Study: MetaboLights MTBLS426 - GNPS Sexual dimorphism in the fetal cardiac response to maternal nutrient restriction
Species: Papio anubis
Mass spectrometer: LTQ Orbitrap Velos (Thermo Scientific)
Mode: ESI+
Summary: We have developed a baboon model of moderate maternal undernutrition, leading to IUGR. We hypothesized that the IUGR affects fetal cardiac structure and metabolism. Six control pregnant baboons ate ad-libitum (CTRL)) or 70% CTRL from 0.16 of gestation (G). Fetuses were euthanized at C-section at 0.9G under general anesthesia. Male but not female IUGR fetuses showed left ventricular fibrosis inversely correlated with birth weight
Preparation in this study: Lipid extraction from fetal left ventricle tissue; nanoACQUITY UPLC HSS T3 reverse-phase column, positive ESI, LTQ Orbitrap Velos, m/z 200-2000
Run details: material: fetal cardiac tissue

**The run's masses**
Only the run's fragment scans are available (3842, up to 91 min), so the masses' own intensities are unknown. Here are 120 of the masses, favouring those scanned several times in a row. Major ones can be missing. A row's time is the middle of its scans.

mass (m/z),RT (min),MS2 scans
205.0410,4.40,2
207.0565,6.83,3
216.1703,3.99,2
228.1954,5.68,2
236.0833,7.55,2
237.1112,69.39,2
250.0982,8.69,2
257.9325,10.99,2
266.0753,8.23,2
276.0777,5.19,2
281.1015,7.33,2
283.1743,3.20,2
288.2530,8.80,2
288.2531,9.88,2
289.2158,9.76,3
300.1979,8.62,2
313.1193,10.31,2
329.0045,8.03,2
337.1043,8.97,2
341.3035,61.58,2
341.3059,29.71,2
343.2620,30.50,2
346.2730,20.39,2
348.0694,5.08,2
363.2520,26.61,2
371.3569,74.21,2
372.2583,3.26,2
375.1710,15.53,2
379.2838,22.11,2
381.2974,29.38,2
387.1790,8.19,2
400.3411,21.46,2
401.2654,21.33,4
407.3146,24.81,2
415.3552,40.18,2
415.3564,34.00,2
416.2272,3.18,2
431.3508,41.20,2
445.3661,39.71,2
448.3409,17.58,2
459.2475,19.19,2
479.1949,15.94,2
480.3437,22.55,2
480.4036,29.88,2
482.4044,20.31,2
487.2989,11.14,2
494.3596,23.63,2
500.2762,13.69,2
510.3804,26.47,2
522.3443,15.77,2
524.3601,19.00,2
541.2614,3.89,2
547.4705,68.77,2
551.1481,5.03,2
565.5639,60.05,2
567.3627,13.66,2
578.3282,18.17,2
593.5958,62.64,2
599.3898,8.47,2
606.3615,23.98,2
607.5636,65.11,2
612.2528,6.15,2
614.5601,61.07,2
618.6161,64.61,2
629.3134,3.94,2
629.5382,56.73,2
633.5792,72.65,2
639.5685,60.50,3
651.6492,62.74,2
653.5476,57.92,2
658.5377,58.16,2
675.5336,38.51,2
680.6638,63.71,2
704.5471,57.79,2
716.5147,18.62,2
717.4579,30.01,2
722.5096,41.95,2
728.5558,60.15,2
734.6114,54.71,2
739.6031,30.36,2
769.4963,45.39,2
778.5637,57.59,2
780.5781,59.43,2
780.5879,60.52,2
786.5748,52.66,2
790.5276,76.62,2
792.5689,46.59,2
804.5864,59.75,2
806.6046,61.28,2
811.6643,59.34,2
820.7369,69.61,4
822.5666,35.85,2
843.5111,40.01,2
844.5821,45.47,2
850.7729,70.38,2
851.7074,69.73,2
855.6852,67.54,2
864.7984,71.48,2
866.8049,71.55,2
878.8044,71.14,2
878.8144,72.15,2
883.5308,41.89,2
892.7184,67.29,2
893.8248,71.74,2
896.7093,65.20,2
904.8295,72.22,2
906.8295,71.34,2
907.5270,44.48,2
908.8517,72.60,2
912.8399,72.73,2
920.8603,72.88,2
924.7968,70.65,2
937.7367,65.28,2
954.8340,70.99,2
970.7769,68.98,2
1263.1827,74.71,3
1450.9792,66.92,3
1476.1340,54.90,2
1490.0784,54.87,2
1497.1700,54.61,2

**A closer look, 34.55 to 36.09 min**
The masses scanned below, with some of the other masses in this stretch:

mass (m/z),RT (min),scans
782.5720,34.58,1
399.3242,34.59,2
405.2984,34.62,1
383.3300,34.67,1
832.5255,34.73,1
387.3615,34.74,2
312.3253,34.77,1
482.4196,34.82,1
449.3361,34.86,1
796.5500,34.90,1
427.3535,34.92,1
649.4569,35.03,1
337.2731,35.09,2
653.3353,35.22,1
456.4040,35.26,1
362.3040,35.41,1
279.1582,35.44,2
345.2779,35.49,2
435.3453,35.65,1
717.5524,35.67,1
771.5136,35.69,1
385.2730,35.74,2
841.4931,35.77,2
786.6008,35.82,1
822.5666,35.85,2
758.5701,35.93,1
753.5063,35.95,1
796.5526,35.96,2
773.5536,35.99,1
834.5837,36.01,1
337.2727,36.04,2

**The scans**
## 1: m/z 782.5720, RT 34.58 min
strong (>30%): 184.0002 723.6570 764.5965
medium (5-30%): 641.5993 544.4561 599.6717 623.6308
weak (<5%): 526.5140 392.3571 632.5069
Ion formula probably C44H81NO8P+. A better scan would help confirm this.

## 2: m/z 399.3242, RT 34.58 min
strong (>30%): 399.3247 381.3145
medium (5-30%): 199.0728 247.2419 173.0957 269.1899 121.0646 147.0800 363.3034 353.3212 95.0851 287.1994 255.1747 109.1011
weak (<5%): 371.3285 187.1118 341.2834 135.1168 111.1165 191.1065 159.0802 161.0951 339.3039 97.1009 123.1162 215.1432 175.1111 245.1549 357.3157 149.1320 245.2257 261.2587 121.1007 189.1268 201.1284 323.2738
Ion formula C27H43O2+; adduct and structure open. Likely class: Steroids and steroid derivatives.
Fragment ions: m/z 95.0851 C7H11+ | m/z 97.1009 C7H13+ | m/z 109.1011 C8H13+ | m/z 111.1165 C8H15+ | m/z 121.0646 C8H9O+ | m/z 121.1007 C9H13+ | m/z 123.1162 C9H15+ | m/z 135.1168 C10H15+ | m/z 147.0800 C10H11O+ | m/z 149.1320 C11H17+ | m/z 159.0802 C11H11O+ | m/z 161.0951 C11H13O+ | m/z 173.0957 C12H13O+ | m/z 175.1111 C12H15O+ | m/z 187.1118 C13H15O+ | m/z 189.1268 C13H17O+ | m/z 191.1065 C12H15O2+ | m/z 215.1432 C15H19O+ (loss of C12H24O) | m/z 245.2257 C18H29+ (loss of C9H14O2) | m/z 247.2419 C18H31+ (loss of C9H12O2) | m/z 255.1747 C18H23O+ (loss of C9H20O) | m/z 261.2587 C19H33+ (loss of C8H10O2) | m/z 269.1899 C19H25O+ (loss of C8H18O) | m/z 287.1994 C19H27O2+ (loss of C8H16) | m/z 323.2738 C24H35+ (loss of C3H8O2) | m/z 339.3039 C25H39+ (loss of C2H4O2) | m/z 341.2834 C24H37O+ (loss of C3H6O) | m/z 353.3212 C26H41+ (loss of CH2O2) | m/z 357.3157 C25H41O+ (loss of C2H2O) | m/z 363.3034 C27H39+ (loss of 2 H2O) | m/z 371.3285 C26H43O+ (loss of CO) | m/z 381.3145 C27H41O+ (loss of H2O) | m/z 399.3247 C27H43O2+ precursor
Chance of each structure: C=C1CC(O)C(=O)CC1=CC=C1CCCC2(C)C1CCC2C(C)CCCC(C)C as [M+H]+: 9% | CC(C)CCCC(C)C1CCC2C3CCC45OC4C(=O)C=CC5(C)C3CCC12C as [M+H]+: 7% | CC(C)CCCC(C)C1CCC2C3CC(=O)C4(O)CC(O)C(O)CC4(C)C3CCC12C as [M+H-2H2O]+: 3% | not listed: 81%

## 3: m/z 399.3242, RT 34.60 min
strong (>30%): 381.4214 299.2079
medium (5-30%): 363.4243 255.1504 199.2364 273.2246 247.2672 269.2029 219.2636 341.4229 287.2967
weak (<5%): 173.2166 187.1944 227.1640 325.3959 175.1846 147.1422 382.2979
Ion formula C27H43O2+; adduct and structure open. A better scan would help confirm this. Some main peaks are unassigned, so the spectrum may be mixed.

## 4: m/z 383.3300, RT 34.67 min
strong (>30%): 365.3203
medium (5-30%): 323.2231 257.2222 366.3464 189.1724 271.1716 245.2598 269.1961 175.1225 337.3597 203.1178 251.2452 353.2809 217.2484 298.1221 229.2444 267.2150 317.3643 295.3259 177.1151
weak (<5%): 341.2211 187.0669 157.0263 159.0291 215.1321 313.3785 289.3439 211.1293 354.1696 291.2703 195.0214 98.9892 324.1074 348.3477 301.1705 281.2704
Ion formula probably C27H43O+.
Fragment ions: m/z 365.3203 C27H41+ (loss of H2O)
Chance of each structure: CC(C)CCCC(C)C1CCC2C3=CC=C4CC(O)CCC4(C)C3=CCC21C as [M+H]+: 7% | cholesta-5,7-dien-3beta,25-diol, CC(CCCC(C)(C)O)C1CCC2C3=CC=C4CC(O)CCC4(C)C3CCC21C as [M+H-H2O]+: 4% | not listed: 89%

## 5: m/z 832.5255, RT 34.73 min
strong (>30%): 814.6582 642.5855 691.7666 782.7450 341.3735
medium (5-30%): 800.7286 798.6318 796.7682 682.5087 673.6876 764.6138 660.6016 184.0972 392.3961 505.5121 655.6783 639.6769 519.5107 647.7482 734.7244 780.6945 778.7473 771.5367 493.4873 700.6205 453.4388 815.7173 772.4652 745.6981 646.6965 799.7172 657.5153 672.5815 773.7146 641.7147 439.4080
Ion formula probably C43H79NO12P+. A better scan would help confirm this. Some main peaks are unassigned, so the spectrum may be mixed.

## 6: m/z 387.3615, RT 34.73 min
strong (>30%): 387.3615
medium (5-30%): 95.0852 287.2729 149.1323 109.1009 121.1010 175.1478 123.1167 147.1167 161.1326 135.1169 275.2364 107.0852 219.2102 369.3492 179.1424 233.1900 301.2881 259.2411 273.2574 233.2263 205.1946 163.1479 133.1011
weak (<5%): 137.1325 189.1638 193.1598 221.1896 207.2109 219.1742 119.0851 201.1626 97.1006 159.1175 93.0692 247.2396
Ion formula C27H47O+; adduct and structure open. Likely class: Steroids and steroid derivatives.
Fragment ions: m/z 93.0692 C7H9+ | m/z 95.0852 C7H11+ | m/z 97.1006 C7H13+ | m/z 107.0852 C8H11+ | m/z 109.1009 C8H13+ | m/z 119.0851 C9H11+ | m/z 121.1010 C9H13+ | m/z 123.1167 C9H15+ | m/z 133.1011 C10H13+ | m/z 135.1169 C10H15+ | m/z 137.1325 C10H17+ | m/z 147.1167 C11H15+ | m/z 149.1323 C11H17+ | m/z 159.1175 C12H15+ | m/z 161.1326 C12H17+ | m/z 163.1479 C12H19+ | m/z 175.1478 C13H19+ | m/z 179.1424 C12H19O+ | m/z 189.1638 C14H21+ (loss of C13H26O) | m/z 201.1626 C15H21+ (loss of C12H26O) | m/z 205.1946 C15H25+ (loss of C12H22O) | m/z 207.2109 C15H27+ (loss of C12H20O) | m/z 219.1742 C15H23O+ (loss of C12H24) | m/z 219.2102 C16H27+ (loss of C11H20O) | m/z 221.1896 C15H25O+ (loss of C12H22) | m/z 233.1900 C16H25O+ (loss of C11H22) | m/z 233.2263 C17H29+ (loss of C10H18O) | m/z 259.2411 C19H31+ (loss of C8H16O) | m/z 273.2574 C20H33+ (loss of C7H14O) | m/z 275.2364 C19H31O+ (loss of C8H16) | m/z 287.2729 C21H35+ (loss of C6H12O) | m/z 301.2881 C22H37+ (loss of C5H10O) | m/z 369.3492 C27H45+ (loss of H2O) | m/z 387.3615 C27H47O+ precursor

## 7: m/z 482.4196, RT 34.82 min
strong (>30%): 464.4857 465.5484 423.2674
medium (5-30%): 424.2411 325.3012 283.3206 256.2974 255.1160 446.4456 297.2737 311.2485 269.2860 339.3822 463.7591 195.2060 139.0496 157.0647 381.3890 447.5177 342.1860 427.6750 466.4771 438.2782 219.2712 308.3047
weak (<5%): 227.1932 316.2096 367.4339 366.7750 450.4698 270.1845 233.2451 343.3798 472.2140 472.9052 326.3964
Losses from the precursor: HCl to 446.4456. By mass alone: 139.0496 C6H7N2O2+.

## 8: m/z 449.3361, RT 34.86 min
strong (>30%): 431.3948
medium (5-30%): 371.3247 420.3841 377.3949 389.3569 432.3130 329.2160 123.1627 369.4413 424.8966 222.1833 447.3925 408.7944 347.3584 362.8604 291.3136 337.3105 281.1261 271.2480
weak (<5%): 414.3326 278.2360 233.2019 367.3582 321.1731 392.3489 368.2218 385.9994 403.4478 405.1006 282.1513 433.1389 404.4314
Ion formula probably C26H45N2O4+. Some main peaks are unassigned, so the spectrum may be mixed.

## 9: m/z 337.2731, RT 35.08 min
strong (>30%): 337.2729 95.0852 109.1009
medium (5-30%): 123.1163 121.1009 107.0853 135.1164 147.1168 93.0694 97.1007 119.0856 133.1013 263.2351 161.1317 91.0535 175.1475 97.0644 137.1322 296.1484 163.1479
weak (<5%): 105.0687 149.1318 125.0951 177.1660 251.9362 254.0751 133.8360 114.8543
Probably MG 18:2, C21H38O4, as [M+H-H2O]+.
Fragment ions: m/z 91.0535 C7H7+ | m/z 93.0694 C7H9+ | m/z 95.0852 C7H11+ | m/z 97.0644 C6H9O+ | m/z 97.1007 C7H13+ | m/z 105.0687 C8H9+ | m/z 107.0853 C8H11+ | m/z 109.1009 C8H13+ | m/z 119.0856 C9H11+ | m/z 121.1009 C9H13+ | m/z 123.1163 C9H15+ | m/z 125.0951 C8H13O+ | m/z 133.1013 C10H13+ | m/z 135.1164 C10H15+ | m/z 137.1322 C10H17+ | m/z 147.1168 C11H15+ (loss of C10H22O3) | m/z 149.1318 C11H17+ (loss of C10H20O3) | m/z 161.1317 C12H17+ (loss of C9H20O3) | m/z 163.1479 C12H19+ (loss of C9H18O3) | m/z 175.1475 C13H19+ (loss of C8H18O3) | m/z 263.2351 C18H31O+ (loss of C3H6O2) | m/z 337.2729 C21H37O3+ precursor

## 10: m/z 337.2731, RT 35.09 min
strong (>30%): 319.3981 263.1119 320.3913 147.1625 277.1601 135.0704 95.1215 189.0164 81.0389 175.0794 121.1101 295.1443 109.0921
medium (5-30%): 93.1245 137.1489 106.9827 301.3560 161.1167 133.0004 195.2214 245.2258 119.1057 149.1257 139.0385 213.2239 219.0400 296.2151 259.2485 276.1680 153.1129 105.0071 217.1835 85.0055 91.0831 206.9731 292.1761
Ion formula C21H37O3+; adduct and structure open. A better scan would help confirm this. Some main peaks are unassigned, so the spectrum may be mixed.

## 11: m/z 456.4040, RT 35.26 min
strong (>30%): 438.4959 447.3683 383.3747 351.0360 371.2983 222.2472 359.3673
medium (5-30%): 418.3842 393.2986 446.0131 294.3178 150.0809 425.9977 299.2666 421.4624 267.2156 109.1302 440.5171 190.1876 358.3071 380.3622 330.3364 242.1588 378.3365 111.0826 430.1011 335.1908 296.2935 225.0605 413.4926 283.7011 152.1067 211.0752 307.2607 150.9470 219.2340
Ion formula probably C27H54NO4+. Some main peaks are unassigned, so the spectrum may be mixed.

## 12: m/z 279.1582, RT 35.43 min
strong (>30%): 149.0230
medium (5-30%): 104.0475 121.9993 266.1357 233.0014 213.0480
C16H23O4+; most likely C16H22O4 as [M+H]+. No structure assigned. Likely class: Benzene and substituted derivatives.
Fragment ions: m/z 149.0230 C8H5O3+ (loss of C8H18O)
Chance of each structure for C16H22O4 [M+H]+: Octyl hydrogen phthalate, CCCCCCCCOC(=O)c1ccccc1C(=O)O: 21% | Diisobutyl phthalate, CC(C)COC(=O)c1ccccc1C(=O)OCC(C)C: 7% | Dibutyl phthalate, CCCCOC(=O)c1ccccc1C(=O)OCCCC: 5% | not listed: 67%

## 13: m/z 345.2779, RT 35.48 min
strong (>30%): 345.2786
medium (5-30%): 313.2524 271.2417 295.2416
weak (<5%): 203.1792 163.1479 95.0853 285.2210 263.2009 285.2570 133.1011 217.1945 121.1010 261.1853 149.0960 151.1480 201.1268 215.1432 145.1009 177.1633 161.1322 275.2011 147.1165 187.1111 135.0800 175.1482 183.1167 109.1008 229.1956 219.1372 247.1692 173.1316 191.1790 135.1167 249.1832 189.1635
C23H37O2+; most likely C23H36O2 as [M+H]+. No structure assigned. Likely class: Fatty Acyls.
Fragment ions: m/z 95.0853 C7H11+ | m/z 109.1008 C8H13+ | m/z 121.1010 C9H13+ | m/z 133.1011 C10H13+ | m/z 135.0800 C9H11O+ | m/z 135.1167 C10H15+ | m/z 145.1009 C11H13+ | m/z 147.1165 C11H15+ (loss of C12H22O2) | m/z 149.0960 C10H13O+ (loss of C13H24O) | m/z 151.1480 C11H19+ (loss of C12H18O2) | m/z 161.1322 C12H17+ (loss of C11H20O2) | m/z 163.1479 C12H19+ (loss of C11H18O2) | m/z 173.1316 C13H17+ (loss of C10H20O2) | m/z 175.1482 C13H19+ (loss of C10H18O2) | m/z 177.1633 C13H21+ (loss of C10H16O2) | m/z 183.1167 C14H15+ | m/z 187.1111 C13H15O+ (loss of C10H22O) | m/z 189.1635 C14H21+ (loss of C9H16O2) | m/z 191.1790 C14H23+ (loss of C9H14O2) | m/z 201.1268 C14H17O+ (loss of C9H20O) | m/z 203.1792 C15H23+ (loss of C8H14O2) | m/z 215.1432 C15H19O+ (loss of C8H18O) | m/z 217.1945 C16H25+ (loss of C7H12O2) | m/z 219.1372 C14H19O2+ (loss of C9H18) | m/z 229.1956 C17H25+ (loss of C6H12O2) | m/z 247.1692 C16H23O2+ (loss of C7H14) | m/z 249.1832 C16H25O2+ (loss of C7H12) | m/z 261.1853 C17H25O2+ (loss of C6H12) | m/z 263.2009 C17H27O2+ (loss of C6H10) | m/z 271.2417 C20H31+ (loss of C3H6O2) | m/z 275.2011 C18H27O2+ (loss of C5H10) | m/z 285.2210 C20H29O+ (loss of C3H8O) | m/z 285.2570 C21H33+ (loss of C2H4O2) | m/z 295.2416 C22H31+ | m/z 313.2524 C22H33O+ (loss of CH4O) | m/z 345.2786 C23H37O2+ precursor

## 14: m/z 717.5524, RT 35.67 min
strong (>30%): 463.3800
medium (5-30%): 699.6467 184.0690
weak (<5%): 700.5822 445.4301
Candidate ion formulas, none certain: C39H78N2O7P+ 0.11.

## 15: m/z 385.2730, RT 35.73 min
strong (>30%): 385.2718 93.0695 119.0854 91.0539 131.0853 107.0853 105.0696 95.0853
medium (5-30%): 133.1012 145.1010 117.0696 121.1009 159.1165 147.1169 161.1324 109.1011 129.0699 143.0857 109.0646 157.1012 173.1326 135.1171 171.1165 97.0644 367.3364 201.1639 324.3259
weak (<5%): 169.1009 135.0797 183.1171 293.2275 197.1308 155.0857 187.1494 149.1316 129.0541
Ion formula C25H37O3+; adduct and structure open.
Fragment ions: m/z 91.0539 C7H7+ | m/z 93.0695 C7H9+ | m/z 95.0853 C7H11+ | m/z 97.0644 C6H9O+ | m/z 105.0696 C8H9+ | m/z 107.0853 C8H11+ | m/z 109.0646 C7H9O+ | m/z 109.1011 C8H13+ | m/z 117.0696 C9H9+ | m/z 119.0854 C9H11+ | m/z 121.1009 C9H13+ | m/z 129.0541 C6H9O3+ | m/z 129.0699 C10H9+ | m/z 131.0853 C10H11+ | m/z 133.1012 C10H13+ | m/z 135.0797 C9H11O+ | m/z 135.1171 C10H15+ | m/z 143.0857 C11H11+ | m/z 145.1010 C11H13+ | m/z 147.1169 C11H15+ | m/z 149.1316 C11H17+ | m/z 155.0857 C12H11+ | m/z 157.1012 C12H13+ | m/z 159.1165 C12H15+ | m/z 161.1324 C12H17+ | m/z 169.1009 C13H13+ | m/z 171.1165 C13H15+ | m/z 173.1326 C13H17+ | m/z 183.1171 C14H15+ | m/z 201.1639 C15H21+ (loss of C10H16O3) | m/z 293.2275 C22H29+ (loss of C3H8O3) | m/z 385.2718 C25H37O3+ precursor

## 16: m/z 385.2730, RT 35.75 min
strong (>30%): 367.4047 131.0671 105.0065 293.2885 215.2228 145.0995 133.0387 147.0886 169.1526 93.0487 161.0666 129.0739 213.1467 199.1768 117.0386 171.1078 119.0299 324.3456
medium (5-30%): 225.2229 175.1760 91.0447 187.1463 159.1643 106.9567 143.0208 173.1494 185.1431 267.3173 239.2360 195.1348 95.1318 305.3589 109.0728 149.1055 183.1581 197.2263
Ion formula C25H37O3+; adduct and structure open. A better scan would help confirm this. Some main peaks are unassigned, so the spectrum may be mixed.

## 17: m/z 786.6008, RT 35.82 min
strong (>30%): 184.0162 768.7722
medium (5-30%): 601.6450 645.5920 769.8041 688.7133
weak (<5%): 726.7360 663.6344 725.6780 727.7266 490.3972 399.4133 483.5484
Ion formula probably C44H85NO8P+. A better scan would help confirm this.
Fragment ions: m/z 184.0162 C7H7NO3P+ | m/z 645.5920 C39H82O4P+ (loss of C5H3NO4)

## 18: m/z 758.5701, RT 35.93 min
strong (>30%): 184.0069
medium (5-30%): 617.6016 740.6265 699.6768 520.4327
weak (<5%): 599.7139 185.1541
Ion formula probably C42H81NO8P+.

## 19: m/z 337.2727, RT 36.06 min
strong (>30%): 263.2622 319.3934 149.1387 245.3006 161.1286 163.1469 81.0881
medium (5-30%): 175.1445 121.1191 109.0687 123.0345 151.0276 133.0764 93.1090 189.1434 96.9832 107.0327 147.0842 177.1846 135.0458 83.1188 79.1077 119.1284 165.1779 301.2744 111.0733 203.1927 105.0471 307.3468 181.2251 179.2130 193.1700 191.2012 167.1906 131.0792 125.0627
Ion formula probably C21H37O3+. Some main peaks are unassigned, so the spectrum may be mixed.

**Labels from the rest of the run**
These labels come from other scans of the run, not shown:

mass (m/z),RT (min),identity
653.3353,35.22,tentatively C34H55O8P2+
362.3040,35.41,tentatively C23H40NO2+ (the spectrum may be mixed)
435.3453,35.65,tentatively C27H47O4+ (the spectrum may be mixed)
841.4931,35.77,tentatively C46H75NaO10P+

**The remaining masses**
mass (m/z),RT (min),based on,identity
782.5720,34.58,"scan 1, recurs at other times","tentatively C44H81NO8P+ (perhaps background, or a peak's tail)"
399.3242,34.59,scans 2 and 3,C27H43O2+
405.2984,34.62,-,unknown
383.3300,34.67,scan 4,tentatively C27H43O+
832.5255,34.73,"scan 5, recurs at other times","tentatively C43H79NO12P+ (the spectrum may be mixed) (perhaps background, or a peak's tail)"
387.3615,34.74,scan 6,C27H47O+
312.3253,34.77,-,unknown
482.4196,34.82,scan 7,unknown
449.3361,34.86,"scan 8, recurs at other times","tentatively C26H45N2O4+ (the spectrum may be mixed) (perhaps background, or a peak's tail)"
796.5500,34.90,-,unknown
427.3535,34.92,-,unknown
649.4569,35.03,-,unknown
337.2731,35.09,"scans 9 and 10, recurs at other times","likely MG 18:2, C21H38O4 [M+H-H2O]+ (perhaps background, or a peak's tail)"
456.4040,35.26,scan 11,tentatively C27H54NO4+ (the spectrum may be mixed)
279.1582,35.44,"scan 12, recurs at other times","probably C16H22O4 [M+H]+ (perhaps background, or a peak's tail)"
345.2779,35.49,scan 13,probably C23H36O2 [M+H]+
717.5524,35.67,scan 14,unknown
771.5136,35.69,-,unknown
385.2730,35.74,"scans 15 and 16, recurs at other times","C25H37O3+ (perhaps background, or a peak's tail)"
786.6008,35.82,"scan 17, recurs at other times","tentatively C44H85NO8P+ (perhaps background, or a peak's tail)"
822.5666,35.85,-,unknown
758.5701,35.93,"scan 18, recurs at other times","tentatively C42H81NO8P+ (perhaps background, or a peak's tail)"
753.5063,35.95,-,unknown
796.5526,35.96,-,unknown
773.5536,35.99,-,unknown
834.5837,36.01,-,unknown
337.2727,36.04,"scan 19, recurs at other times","tentatively C21H37O3+ (the spectrum may be mixed) (perhaps background, or a peak's tail)"